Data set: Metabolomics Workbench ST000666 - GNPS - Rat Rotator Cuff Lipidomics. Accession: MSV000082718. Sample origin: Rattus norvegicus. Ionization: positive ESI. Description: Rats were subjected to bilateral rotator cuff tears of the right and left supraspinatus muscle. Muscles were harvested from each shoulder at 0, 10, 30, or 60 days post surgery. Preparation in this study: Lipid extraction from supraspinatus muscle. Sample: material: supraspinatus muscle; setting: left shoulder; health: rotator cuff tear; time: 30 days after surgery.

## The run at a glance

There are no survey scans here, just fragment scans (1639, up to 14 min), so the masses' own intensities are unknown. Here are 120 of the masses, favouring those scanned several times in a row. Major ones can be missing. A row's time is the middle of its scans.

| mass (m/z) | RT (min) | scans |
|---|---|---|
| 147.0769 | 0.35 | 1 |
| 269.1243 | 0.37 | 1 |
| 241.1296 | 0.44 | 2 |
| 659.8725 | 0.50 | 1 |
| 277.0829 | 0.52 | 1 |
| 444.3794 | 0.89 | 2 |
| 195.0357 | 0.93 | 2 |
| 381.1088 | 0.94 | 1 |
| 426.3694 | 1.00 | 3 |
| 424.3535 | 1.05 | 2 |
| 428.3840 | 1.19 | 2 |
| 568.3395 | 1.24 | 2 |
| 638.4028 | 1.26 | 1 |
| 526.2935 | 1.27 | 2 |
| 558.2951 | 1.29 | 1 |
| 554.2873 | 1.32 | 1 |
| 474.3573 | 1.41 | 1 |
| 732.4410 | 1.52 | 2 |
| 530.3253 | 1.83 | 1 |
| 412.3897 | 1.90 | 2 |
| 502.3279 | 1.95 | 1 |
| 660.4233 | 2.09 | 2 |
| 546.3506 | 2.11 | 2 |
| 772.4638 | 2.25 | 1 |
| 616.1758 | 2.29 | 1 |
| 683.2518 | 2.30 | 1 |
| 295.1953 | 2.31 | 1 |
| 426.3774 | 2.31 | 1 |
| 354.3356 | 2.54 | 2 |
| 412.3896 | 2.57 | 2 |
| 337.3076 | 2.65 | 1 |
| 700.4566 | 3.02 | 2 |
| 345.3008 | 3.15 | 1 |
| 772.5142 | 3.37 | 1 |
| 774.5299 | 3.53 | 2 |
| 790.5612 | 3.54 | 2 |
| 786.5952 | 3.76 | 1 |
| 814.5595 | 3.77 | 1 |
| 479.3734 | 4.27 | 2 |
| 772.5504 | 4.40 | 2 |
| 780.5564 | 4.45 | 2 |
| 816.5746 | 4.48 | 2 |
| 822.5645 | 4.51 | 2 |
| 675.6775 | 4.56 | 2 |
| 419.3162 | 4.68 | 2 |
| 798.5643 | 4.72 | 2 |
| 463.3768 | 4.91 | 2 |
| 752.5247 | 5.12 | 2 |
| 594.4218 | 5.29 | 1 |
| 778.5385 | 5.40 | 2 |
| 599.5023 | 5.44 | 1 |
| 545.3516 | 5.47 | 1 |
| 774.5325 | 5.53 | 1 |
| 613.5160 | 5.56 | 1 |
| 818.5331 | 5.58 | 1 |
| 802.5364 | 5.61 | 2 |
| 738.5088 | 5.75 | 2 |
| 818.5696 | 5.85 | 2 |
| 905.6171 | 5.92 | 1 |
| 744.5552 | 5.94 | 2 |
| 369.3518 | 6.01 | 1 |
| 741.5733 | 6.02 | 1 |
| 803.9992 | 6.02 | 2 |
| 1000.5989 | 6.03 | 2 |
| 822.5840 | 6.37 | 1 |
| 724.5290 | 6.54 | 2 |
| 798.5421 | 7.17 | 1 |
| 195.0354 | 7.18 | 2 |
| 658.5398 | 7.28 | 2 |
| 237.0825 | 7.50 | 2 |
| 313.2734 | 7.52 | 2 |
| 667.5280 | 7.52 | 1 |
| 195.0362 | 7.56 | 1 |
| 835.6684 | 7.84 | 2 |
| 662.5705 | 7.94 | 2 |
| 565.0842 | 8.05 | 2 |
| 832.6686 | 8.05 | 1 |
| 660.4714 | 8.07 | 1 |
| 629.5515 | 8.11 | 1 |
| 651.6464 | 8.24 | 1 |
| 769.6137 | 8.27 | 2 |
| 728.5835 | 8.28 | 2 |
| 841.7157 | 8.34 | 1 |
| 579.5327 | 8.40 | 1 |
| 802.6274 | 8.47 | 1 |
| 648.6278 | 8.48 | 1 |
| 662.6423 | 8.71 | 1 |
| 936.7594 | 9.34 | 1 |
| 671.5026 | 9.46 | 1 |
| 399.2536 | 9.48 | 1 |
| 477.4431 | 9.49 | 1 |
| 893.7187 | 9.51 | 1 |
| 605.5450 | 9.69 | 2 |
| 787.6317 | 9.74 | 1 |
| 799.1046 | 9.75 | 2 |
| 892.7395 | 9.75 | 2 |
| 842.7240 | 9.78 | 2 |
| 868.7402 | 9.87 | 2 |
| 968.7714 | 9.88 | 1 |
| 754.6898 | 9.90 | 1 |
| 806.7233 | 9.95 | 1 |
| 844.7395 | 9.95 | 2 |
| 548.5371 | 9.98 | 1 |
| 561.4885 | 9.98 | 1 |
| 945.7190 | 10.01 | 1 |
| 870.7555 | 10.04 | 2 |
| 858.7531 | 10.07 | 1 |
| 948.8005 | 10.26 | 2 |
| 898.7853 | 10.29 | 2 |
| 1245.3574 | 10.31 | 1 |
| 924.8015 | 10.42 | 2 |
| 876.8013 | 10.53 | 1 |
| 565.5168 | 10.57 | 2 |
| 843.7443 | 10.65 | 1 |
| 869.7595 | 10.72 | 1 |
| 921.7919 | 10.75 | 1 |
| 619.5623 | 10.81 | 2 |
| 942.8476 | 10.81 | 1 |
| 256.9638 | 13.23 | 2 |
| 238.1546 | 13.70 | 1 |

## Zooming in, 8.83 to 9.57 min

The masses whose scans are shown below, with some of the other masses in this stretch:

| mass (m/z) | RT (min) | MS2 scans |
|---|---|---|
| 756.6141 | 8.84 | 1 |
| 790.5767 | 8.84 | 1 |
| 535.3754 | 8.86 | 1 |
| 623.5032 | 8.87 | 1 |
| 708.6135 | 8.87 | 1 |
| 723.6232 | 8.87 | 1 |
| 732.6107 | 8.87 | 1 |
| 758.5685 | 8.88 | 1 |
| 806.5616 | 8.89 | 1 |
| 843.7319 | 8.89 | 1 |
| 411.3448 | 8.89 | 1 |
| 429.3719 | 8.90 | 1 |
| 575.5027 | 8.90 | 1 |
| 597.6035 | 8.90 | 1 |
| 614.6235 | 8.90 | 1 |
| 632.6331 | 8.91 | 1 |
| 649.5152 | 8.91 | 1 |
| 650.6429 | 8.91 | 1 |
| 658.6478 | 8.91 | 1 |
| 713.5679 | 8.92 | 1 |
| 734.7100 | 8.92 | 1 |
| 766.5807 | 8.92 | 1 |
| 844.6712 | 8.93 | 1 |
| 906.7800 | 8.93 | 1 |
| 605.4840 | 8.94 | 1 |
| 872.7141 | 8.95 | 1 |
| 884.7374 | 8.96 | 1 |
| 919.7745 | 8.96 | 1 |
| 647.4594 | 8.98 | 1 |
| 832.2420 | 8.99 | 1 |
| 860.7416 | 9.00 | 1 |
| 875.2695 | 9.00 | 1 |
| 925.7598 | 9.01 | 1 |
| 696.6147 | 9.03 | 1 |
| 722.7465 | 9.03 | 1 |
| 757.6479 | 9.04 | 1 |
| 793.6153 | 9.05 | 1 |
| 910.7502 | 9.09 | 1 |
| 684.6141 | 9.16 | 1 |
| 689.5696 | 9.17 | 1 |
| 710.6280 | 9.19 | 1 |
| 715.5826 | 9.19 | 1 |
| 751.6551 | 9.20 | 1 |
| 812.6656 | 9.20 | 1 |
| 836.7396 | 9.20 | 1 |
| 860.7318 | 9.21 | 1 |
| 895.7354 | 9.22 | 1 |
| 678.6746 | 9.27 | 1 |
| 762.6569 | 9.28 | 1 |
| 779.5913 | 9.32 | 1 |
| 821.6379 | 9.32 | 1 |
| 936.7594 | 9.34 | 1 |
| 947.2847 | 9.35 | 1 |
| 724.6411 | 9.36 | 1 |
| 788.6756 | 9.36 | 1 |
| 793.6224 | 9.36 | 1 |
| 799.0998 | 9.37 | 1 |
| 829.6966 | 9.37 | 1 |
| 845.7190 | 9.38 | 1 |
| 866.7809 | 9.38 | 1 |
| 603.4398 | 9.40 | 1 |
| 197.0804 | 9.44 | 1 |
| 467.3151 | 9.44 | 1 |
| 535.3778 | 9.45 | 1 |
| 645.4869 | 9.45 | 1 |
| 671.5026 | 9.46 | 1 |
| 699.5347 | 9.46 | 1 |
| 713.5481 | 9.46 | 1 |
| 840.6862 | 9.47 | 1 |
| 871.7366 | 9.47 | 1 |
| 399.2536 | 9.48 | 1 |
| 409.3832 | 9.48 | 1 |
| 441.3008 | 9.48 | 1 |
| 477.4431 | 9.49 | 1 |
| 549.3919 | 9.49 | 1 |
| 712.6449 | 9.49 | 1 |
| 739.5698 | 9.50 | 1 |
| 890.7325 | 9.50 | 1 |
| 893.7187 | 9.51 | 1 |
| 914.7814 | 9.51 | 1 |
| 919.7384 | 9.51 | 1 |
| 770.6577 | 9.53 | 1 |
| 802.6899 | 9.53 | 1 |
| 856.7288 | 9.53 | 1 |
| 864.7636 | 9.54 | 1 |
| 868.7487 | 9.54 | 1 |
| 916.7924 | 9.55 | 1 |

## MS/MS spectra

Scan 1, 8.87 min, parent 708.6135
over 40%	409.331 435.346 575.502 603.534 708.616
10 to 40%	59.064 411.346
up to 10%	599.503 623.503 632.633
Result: triacylglycerol; TG 40:2; C43H78O6; [M+NH4]+. Only the total of carbons and double bonds is known.
Fragment ions: m/z 708.616 C43H82NO6+ precursor; m/z 603.534 C39H71O4+; m/z 575.502 C37H67O4+; m/z 435.346 C27H47O4+; m/z 411.346 C25H47O4+; m/z 409.331 C25H45O4+

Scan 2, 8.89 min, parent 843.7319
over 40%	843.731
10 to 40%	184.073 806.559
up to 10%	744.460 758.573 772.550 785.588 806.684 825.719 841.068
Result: Fragments are those of a sphingomyelin. Mass fits SM 44:1;O2, C49H99N2O6P, as [M+H]+. Sum composition; the individual chains are not resolved.

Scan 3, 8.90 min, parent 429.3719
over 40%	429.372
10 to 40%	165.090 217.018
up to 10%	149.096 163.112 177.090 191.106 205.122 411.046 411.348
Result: Composition C29H49O2+; not identified further. A better scan would help confirm this.

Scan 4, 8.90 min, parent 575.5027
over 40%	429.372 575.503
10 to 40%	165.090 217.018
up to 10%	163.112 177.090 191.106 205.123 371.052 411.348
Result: Formula candidates: C37H67O4+, score 0.76. If right, neutral C37H66O4, [M+H]+. If C37H67O4+: assigned product ions: 429.372 C29H49O2+, 411.348 C25H47O4+, 205.123 C13H17O2+, 165.090 C10H13O2+, 163.112 C11H15O+.

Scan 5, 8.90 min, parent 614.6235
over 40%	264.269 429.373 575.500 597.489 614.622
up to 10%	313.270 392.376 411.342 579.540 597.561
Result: Best ion formula, uncertain: C42H80NO+. This ion alone may not settle the call. Some main peaks are unassigned, so the spectrum may be mixed.

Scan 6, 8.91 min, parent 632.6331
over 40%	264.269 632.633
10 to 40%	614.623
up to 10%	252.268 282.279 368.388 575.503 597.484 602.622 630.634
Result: Composition C42H82NO2+; not identified further. Estimated probability 1.00. Likely class: Sphingolipids.
Fragment ions: m/z 632.633 C42H82NO2+ precursor; m/z 614.623 C42H80NO+; m/z 602.622 C41H80NO+; m/z 282.279 C18H36NO+; m/z 264.269 C18H34N+; m/z 252.268 C17H34N+

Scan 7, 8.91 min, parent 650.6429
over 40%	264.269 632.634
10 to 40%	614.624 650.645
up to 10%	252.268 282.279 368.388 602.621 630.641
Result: Lipid: Cer 18:1;O2/24:0 (C42H83NO3, [M+H]+). Double-bond positions are not determined.
Fragment ions: m/z 650.645 C42H84NO3+ precursor; m/z 632.634 C42H82NO2+; m/z 614.624 C42H80NO+; m/z 282.279 C18H36NO+; m/z 264.269 C18H34N+

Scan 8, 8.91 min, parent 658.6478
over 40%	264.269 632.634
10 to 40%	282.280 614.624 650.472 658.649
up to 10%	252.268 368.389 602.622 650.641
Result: Best ion formula, uncertain: C44H84NO2+. Estimated probability 0.81. Likely class: Sphingolipids. A better scan would help confirm this.
Fragment ions: m/z 658.649 C44H84NO2+ precursor; m/z 632.634 C42H82NO2+; m/z 614.624 C42H80NO+; m/z 282.280 C18H36NO+; m/z 264.269 C18H34N+; m/z 252.268 C17H34N+

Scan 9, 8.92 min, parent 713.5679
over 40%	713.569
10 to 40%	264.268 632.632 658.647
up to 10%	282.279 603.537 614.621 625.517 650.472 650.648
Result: Comes out with scan 1, and together they fit one molecule, C43H78O6, as [M+NH4]+ there and [M+Na]+ here. That would make the ion C43H78NaO6+.

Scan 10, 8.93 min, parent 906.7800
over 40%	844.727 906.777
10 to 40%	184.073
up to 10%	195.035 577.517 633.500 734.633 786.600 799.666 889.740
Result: Best ion formula, uncertain: C55H104NO8+. A better scan would help confirm this. Some main peaks are unassigned, so the spectrum may be mixed.

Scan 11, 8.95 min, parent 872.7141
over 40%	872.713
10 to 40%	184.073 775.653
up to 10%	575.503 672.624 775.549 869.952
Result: phosphatidylcholine; PC 42:1; C50H98NO8P; [M+H]+. Sum composition; the individual chains are not resolved.
Fragment ions: m/z 872.713 C50H99NO8P+ precursor; m/z 575.503 C37H67O4+

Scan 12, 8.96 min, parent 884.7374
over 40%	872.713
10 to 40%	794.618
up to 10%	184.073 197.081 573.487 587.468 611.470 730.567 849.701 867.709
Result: Best ion formula, uncertain: C55H98NO7+. A better scan would help confirm this. Some main peaks are unassigned, so the spectrum may be mixed.

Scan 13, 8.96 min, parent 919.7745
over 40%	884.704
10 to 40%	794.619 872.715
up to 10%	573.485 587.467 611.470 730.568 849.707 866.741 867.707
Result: Best ion formula, uncertain: C56H104NO8+. The selected precursor is its M+1 isotope peak.

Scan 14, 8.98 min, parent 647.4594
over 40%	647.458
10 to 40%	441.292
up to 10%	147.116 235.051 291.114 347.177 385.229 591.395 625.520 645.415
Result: C42H64O3P+; most likely C42H63O3P as [M+H]+. No structure assigned. Estimated probability 0.93. Likely class: Benzene and substituted derivatives.
Fragment ions: m/z 647.458 C42H64O3P+ precursor; m/z 591.395 C38H56O3P+; m/z 347.177 C20H28O3P+; m/z 291.114 C16H20O3P+; m/z 235.051 C12H12O3P+; m/z 147.116 C11H15+
Candidates for C42H63O3P [M+H]+, with the chance of each: 40% Irgafos 168, CC(C)(C)c1ccc(OP(Oc2ccc(C(C)(C)C)cc2C(C)(C)C)Oc2ccc(C(C)(C)C)cc2C(C)(C)C)c(C(C)(C)C)c1; 3% tris(3,5-ditert-butylphenyl) phosphite, CC(C)(C)c1cc(OP(Oc2cc(C(C)(C)C)cc(C(C)(C)C)c2)Oc2cc(C(C)(C)C)cc(C(C)(C)C)c2)cc(C(C)(C)C)c1; 57% something else

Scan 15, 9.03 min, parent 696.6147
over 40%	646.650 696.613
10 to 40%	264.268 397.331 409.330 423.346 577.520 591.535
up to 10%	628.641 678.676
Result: Best ion formula, uncertain: C42H82NO6+. Estimated probability 0.69. Likely class: Glycerolipids.
Fragment ions: m/z 696.613 C42H82NO6+ precursor; m/z 591.535 C38H71O4+; m/z 577.520 C37H69O4+; m/z 423.346 C26H47O4+; m/z 409.330 C25H45O4+; m/z 397.331 C24H45O4+; m/z 264.268 C18H34N+

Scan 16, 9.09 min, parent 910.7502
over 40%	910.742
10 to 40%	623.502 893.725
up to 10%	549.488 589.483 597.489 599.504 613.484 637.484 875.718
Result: Composition C55H101NNaO7+; not identified further. This ion alone may not settle the call. Estimated probability 0.90.
Fragment ions: m/z 910.742 C55H101NNaO7+ precursor; m/z 893.725 C55H98NaO7+; m/z 637.484 C39H66NaO5+; m/z 623.502 C39H68NaO4+

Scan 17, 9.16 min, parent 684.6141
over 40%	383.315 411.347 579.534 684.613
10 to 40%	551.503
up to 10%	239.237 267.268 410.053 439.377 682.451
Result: Level 3: TG 38:0 | C41H78O6 | [M+NH4]+.
Fragment ions: m/z 684.613 C41H82NO6+ precursor; m/z 579.534 C37H71O4+; m/z 551.503 C35H67O4+; m/z 411.347 C25H47O4+; m/z 383.315 C23H43O4+

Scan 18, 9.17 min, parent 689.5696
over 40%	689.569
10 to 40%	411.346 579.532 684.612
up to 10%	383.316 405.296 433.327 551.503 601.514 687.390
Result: Elutes with scan 17, and the two masses fit one molecule, C41H78O6, as [M+NH4]+ there and [M+Na]+ here. So this ion is probably C41H78NaO6+.
Fragment ions: m/z 689.569 C41H78NaO6+ precursor; m/z 601.514 C37H70NaO4+; m/z 433.327 C25H46NaO4+; m/z 405.296 C23H42NaO4+; m/z 383.316 C23H43O4+

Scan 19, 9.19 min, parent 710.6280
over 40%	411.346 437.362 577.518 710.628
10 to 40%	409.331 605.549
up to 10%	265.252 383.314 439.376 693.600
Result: Level 3: TG 40:1 | C43H80O6 | [M+NH4]+. Sum composition; the individual chains are not resolved.
Fragment ions: m/z 710.628 C43H84NO6+ precursor; m/z 605.549 C39H73O4+; m/z 577.518 C37H69O4+; m/z 439.376 C27H51O4+; m/z 437.362 C27H49O4+; m/z 411.346 C25H47O4+; m/z 409.331 C25H45O4+; m/z 383.314 C23H43O4+; m/z 265.252 C18H33O+

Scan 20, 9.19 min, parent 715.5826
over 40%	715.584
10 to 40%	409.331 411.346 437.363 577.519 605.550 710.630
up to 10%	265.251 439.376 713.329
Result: Comes out with scan 19, and together they fit one molecule, C43H80O6, as [M+NH4]+ there and [M+Na]+ here. That would make the ion C43H80NaO6+.
Fragment ions: m/z 715.584 C43H80NaO6+ precursor; m/z 265.251 C16H34NaO+

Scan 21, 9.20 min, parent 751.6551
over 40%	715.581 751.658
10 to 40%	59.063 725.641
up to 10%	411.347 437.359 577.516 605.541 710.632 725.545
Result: Composition C45H87N2O6+; not identified further. This ion alone may not settle the call. Some main peaks are unassigned, so the spectrum may be mixed.

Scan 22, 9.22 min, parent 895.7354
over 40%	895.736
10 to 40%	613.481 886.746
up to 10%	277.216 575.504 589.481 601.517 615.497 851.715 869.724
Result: Best ion formula, uncertain: C57H99O7+. A better scan would help confirm this. Estimated probability 0.77.
Fragment ions: m/z 895.736 C57H99O7+ precursor; m/z 869.724 C55H97O7+; m/z 851.715 C55H95O6+; m/z 615.497 C39H67O5+; m/z 613.481 C39H65O5+; m/z 601.517 C39H69O4+; m/z 589.481 C37H65O5+; m/z 575.504 C37H67O4+; m/z 277.216 C18H29O2+
Candidates for C57H98O7 [M+H]+, with the chance of each: 10% CCCCCCCC=CCC=CCCCCCCCCCCCC(=O)OCC1OC(OC2CCC3(C)C(=CCC4C3CCC3(C)C(C(C)CCCC(C)C)CCC43)C2)C(O)C(O)C1O; 6% CCCCCCCCC=CCCCCCCCC(=O)OCCCCCCC(CCCCCCOC(=O)CCCCCCCC=CCCCCCCCC)OC(=O)Oc1ccc(C)cc1; 3% CCCCCCCCC=CCCCCCCCCCCCC(=O)OCC1OC(OC2CCC3(C)C(=CCC4C3CCC3(C)C(C(C)C=CC(CC)C(C)C)CCC43)C2)C(O)C(O)C1O; 81% something else

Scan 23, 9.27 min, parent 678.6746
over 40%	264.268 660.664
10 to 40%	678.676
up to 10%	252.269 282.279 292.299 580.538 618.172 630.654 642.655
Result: ceramide; Cer 18:1;O2/26:0; C44H87NO3; [M+H]+. Double-bond positions are not determined.
Fragment ions: m/z 678.676 C44H88NO3+ precursor; m/z 660.664 C44H86NO2+; m/z 642.655 C44H84NO+; m/z 282.279 C18H36NO+; m/z 264.268 C18H34N+

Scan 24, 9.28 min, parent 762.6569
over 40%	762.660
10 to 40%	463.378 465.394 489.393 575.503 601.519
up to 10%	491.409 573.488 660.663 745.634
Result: Composition C47H88NO6+; not identified further. Estimated probability 1.00. Likely class: Glycerolipids.
Fragment ions: m/z 762.660 C47H88NO6+ precursor; m/z 745.634 C47H85O6+; m/z 660.663 C44H86NO2+; m/z 601.519 C39H69O4+; m/z 575.503 C37H67O4+; m/z 573.488 C37H65O4+; m/z 491.409 C31H55O4+; m/z 489.393 C31H53O4+; m/z 465.394 C29H53O4+; m/z 463.378 C29H51O4+

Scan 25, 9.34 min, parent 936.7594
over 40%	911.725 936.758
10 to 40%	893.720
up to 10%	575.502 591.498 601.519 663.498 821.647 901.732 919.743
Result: Best ion formula, uncertain: C57H103NNaO7+. This ion alone may not settle the call.

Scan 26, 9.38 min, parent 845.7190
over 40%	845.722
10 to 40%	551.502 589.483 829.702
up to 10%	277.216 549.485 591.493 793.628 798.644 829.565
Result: Best ion formula, uncertain: C53H97O7+.
Fragment ions: m/z 845.722 C53H97O7+ precursor; m/z 589.483 C37H65O5+; m/z 551.502 C35H67O4+; m/z 549.485 C35H65O4+; m/z 277.216 C18H29O2+

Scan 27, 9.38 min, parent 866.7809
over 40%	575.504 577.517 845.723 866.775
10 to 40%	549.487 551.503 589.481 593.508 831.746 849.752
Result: Precursor loses NH3 to 849.752, H2O + NH3 to 831.746.

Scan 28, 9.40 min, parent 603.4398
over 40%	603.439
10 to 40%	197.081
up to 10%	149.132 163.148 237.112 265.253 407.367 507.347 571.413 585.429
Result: Precursor loses H2O to 585.429, CH4O to 571.413. Formula candidates: C40H59O4+, score 0.87; C35H59N2O6+, score 0.08. If right, neutral C40H58O4, [M+H]+. If C40H59O4+: assigned ions: 585.429 C40H57O3+, 571.413 C39H55O3+, 507.347 C33H47O4+, 265.253 C18H33O+, 237.112 C13H17O4+, 197.081 C10H13O4+, 149.132 C11H17+.

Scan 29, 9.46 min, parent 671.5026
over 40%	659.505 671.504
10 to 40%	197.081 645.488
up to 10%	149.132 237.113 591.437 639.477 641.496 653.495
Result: Formula candidates: C45H67O4+, score 0.76. If right, neutral C45H66O4, [M+H]+. If C45H67O4+: peaks explained: 645.488 C43H65O4+, 237.113 C13H17O4+, 197.081 C10H13O4+.

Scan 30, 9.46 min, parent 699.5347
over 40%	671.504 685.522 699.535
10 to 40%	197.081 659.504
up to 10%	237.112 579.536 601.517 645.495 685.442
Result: Reads as inorganic or metal-containing ion. A better scan would help confirm this. Estimated probability 0.76.

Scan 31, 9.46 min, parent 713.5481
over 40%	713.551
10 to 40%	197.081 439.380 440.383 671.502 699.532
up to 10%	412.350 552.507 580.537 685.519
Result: Best ion formula, uncertain: C48H73O4+. A better scan would help confirm this. Estimated probability 0.74.
Fragment ions: m/z 713.551 C48H73O4+ precursor; m/z 699.532 C47H71O4+; m/z 685.519 C46H69O4+; m/z 671.502 C45H67O4+; m/z 439.380 C27H51O4+; m/z 197.081 C10H13O4+

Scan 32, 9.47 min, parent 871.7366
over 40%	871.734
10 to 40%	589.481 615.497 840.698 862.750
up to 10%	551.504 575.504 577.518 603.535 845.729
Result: Best ion formula, uncertain: C55H99O7+. This ion alone may not settle the call.

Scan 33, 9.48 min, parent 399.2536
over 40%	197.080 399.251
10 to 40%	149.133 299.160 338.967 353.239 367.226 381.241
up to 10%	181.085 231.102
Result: Composition C25H35O4+; not identified further. Estimated probability 0.98.
Fragment ions: m/z 399.251 C25H35O4+ precursor; m/z 381.241 C25H33O3+; m/z 367.226 C24H31O3+; m/z 231.102 C14H15O3+; m/z 197.080 C10H13O4+; m/z 149.133 C11H17+
Candidates for C25H34O4 [M+H]+, with the chance of each: 47% COC1=C(OC)C(=O)C(CCCCCCCCCCc2ccccc2)=C(C)C1=O; 53% something else

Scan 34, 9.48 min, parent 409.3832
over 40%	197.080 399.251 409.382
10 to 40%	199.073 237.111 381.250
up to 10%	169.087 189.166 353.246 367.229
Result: Composition C30H49+; not identified further. A better scan would help confirm this. Some main peaks are unassigned, so the spectrum may be mixed.

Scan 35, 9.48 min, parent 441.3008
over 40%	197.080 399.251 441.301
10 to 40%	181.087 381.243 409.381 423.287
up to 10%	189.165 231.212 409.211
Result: Best ion formula, uncertain: C28H41O4+. A better scan would help confirm this. Estimated probability 0.68.
Fragment ions: m/z 441.301 C28H41O4+ precursor; m/z 423.287 C28H39O3+; m/z 399.251 C25H35O4+; m/z 381.243 C25H33O3+; m/z 197.080 C10H13O4+; m/z 189.165 C14H21+; m/z 181.087 C10H13O3+

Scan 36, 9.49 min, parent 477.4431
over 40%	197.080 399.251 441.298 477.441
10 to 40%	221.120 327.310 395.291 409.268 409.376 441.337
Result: Unassigned.

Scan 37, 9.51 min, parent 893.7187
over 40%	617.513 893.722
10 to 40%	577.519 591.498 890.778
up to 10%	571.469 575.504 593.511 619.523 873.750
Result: Best ion formula, uncertain: C55H98NaO7+.

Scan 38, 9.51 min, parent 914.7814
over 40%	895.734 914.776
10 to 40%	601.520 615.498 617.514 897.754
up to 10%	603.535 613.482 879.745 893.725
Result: Composition C57H104NO7+; not identified further.

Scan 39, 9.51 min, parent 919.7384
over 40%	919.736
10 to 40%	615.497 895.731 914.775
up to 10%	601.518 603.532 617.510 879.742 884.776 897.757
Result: Best ion formula, uncertain: C57H100NaO7+. This ion alone may not settle the call.

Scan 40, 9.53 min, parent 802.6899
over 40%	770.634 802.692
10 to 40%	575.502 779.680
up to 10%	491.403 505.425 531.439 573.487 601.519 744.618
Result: Best ion formula, uncertain: C50H92NO6+.

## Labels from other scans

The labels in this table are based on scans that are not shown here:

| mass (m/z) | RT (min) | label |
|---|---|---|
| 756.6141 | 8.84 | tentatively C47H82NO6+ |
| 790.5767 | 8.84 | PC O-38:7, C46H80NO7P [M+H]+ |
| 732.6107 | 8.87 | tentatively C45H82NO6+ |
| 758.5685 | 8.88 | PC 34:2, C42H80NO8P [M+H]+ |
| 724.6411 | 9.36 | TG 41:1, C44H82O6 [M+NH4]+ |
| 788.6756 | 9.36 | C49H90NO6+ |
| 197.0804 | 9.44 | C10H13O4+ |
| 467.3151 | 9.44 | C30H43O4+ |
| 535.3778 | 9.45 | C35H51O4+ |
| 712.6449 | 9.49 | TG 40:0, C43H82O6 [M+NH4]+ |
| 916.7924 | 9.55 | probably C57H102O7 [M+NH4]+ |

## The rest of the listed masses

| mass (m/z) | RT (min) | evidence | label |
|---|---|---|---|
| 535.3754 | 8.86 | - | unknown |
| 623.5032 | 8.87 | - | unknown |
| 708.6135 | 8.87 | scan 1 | TG 40:2, C43H78O6 [M+NH4]+ |
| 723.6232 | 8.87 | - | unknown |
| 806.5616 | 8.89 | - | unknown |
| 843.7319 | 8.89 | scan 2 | SM 44:1;O2, C49H99N2O6P [M+H]+ |
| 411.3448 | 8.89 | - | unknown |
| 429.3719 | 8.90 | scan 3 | probably C29H49O2+ |
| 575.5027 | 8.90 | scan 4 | unknown |
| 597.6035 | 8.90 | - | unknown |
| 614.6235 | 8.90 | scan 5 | tentatively C42H80NO+ (the spectrum may be mixed) |
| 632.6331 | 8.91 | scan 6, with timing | probably [M+H-H2O]+ of the molecule that gives 650.6429 (Cer 18:1;O2/24:0) |
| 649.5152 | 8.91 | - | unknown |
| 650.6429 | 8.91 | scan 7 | Cer 18:1;O2/24:0, C42H83NO3 [M+H]+ |
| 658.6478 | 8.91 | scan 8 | tentatively C44H84NO2+ |
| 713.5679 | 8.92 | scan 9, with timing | probably [M+Na]+ of the molecule that gives 708.6135 (TG 40:2) |
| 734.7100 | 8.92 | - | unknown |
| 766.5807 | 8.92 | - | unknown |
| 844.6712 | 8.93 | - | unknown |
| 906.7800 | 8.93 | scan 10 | tentatively C55H104NO8+ (the spectrum may be mixed) |
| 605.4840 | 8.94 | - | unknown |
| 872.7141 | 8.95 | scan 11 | PC 42:1, C50H98NO8P [M+H]+ |
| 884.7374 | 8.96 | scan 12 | tentatively C55H98NO7+ (the spectrum may be mixed) |
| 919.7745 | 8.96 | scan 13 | perhaps an isotope peak of C56H104NO8+ |
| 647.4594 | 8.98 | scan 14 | probably C42H63O3P [M+H]+ |
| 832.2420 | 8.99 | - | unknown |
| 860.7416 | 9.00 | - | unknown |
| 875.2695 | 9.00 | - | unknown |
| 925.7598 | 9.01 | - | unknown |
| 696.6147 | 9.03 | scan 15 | tentatively C42H82NO6+ |
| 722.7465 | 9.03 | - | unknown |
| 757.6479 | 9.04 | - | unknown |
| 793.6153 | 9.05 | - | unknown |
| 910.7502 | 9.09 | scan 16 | probably C55H101NNaO7+ |
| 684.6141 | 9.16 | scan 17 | TG 38:0, C41H78O6 [M+NH4]+ |
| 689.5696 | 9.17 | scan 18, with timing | probably [M+Na]+ of the molecule that gives 684.6141 (TG 38:0) |
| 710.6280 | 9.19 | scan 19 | TG 40:1, C43H80O6 [M+NH4]+ |
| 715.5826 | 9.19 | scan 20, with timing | probably [M+Na]+ of the molecule that gives 710.6280 (TG 40:1) |
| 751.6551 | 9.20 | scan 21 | probably C45H87N2O6+ (the spectrum may be mixed) |
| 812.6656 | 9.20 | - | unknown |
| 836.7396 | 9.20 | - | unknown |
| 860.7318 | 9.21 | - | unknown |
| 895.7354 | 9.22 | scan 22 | tentatively C57H99O7+ |
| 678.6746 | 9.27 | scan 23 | Cer 18:1;O2/26:0, C44H87NO3 [M+H]+ |
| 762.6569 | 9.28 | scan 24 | C47H88NO6+ |
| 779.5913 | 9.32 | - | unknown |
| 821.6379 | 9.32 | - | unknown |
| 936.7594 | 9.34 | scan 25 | tentatively C57H103NNaO7+ |
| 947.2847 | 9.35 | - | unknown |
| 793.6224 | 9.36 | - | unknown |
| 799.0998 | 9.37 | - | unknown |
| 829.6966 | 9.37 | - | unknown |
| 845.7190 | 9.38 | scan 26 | tentatively C53H97O7+ |
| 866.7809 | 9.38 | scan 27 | unknown |
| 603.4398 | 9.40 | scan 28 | unknown |
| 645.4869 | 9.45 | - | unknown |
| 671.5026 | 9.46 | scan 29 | unknown |
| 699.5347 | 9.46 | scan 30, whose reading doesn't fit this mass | unknown |
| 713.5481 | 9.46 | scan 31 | tentatively C48H73O4+ |
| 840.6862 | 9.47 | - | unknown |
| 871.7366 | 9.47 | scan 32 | tentatively C55H99O7+ |
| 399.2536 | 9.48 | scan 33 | C25H35O4+ |
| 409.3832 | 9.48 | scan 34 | probably C30H49+ (the spectrum may be mixed) |
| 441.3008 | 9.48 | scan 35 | tentatively C28H41O4+ |
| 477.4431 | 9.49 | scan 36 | unknown |
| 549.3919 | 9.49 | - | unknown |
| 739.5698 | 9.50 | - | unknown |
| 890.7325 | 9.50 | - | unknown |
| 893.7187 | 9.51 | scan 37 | tentatively C55H98NaO7+ |
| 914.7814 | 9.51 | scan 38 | probably C57H104NO7+ |
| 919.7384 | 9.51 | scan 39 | tentatively C57H100NaO7+ |
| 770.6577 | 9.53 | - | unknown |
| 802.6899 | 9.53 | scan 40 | tentatively C50H92NO6+ |
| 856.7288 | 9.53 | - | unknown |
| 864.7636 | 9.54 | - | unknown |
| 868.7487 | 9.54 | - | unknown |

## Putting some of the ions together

- At 8.87 min, 2 masses probably come from one molecule, TG 40:2 (C43H78O6): 708.6135 [M+NH4]+ and 713.5679 [M+Na]+.
- At 8.91 min, 2 masses probably come from one molecule, Cer 18:1;O2/24:0 (C42H83NO3): 650.6429 [M+H]+ and 632.6331 [M+H-H2O]+.
- At 9.16 min, 2 masses probably come from one molecule, TG 38:0 (C41H78O6): 684.6141 [M+NH4]+ and 689.5696 [M+Na]+.
- At 9.19 min, 2 masses probably come from one molecule, TG 40:1 (C43H80O6): 710.6280 [M+NH4]+ and 715.5826 [M+Na]+.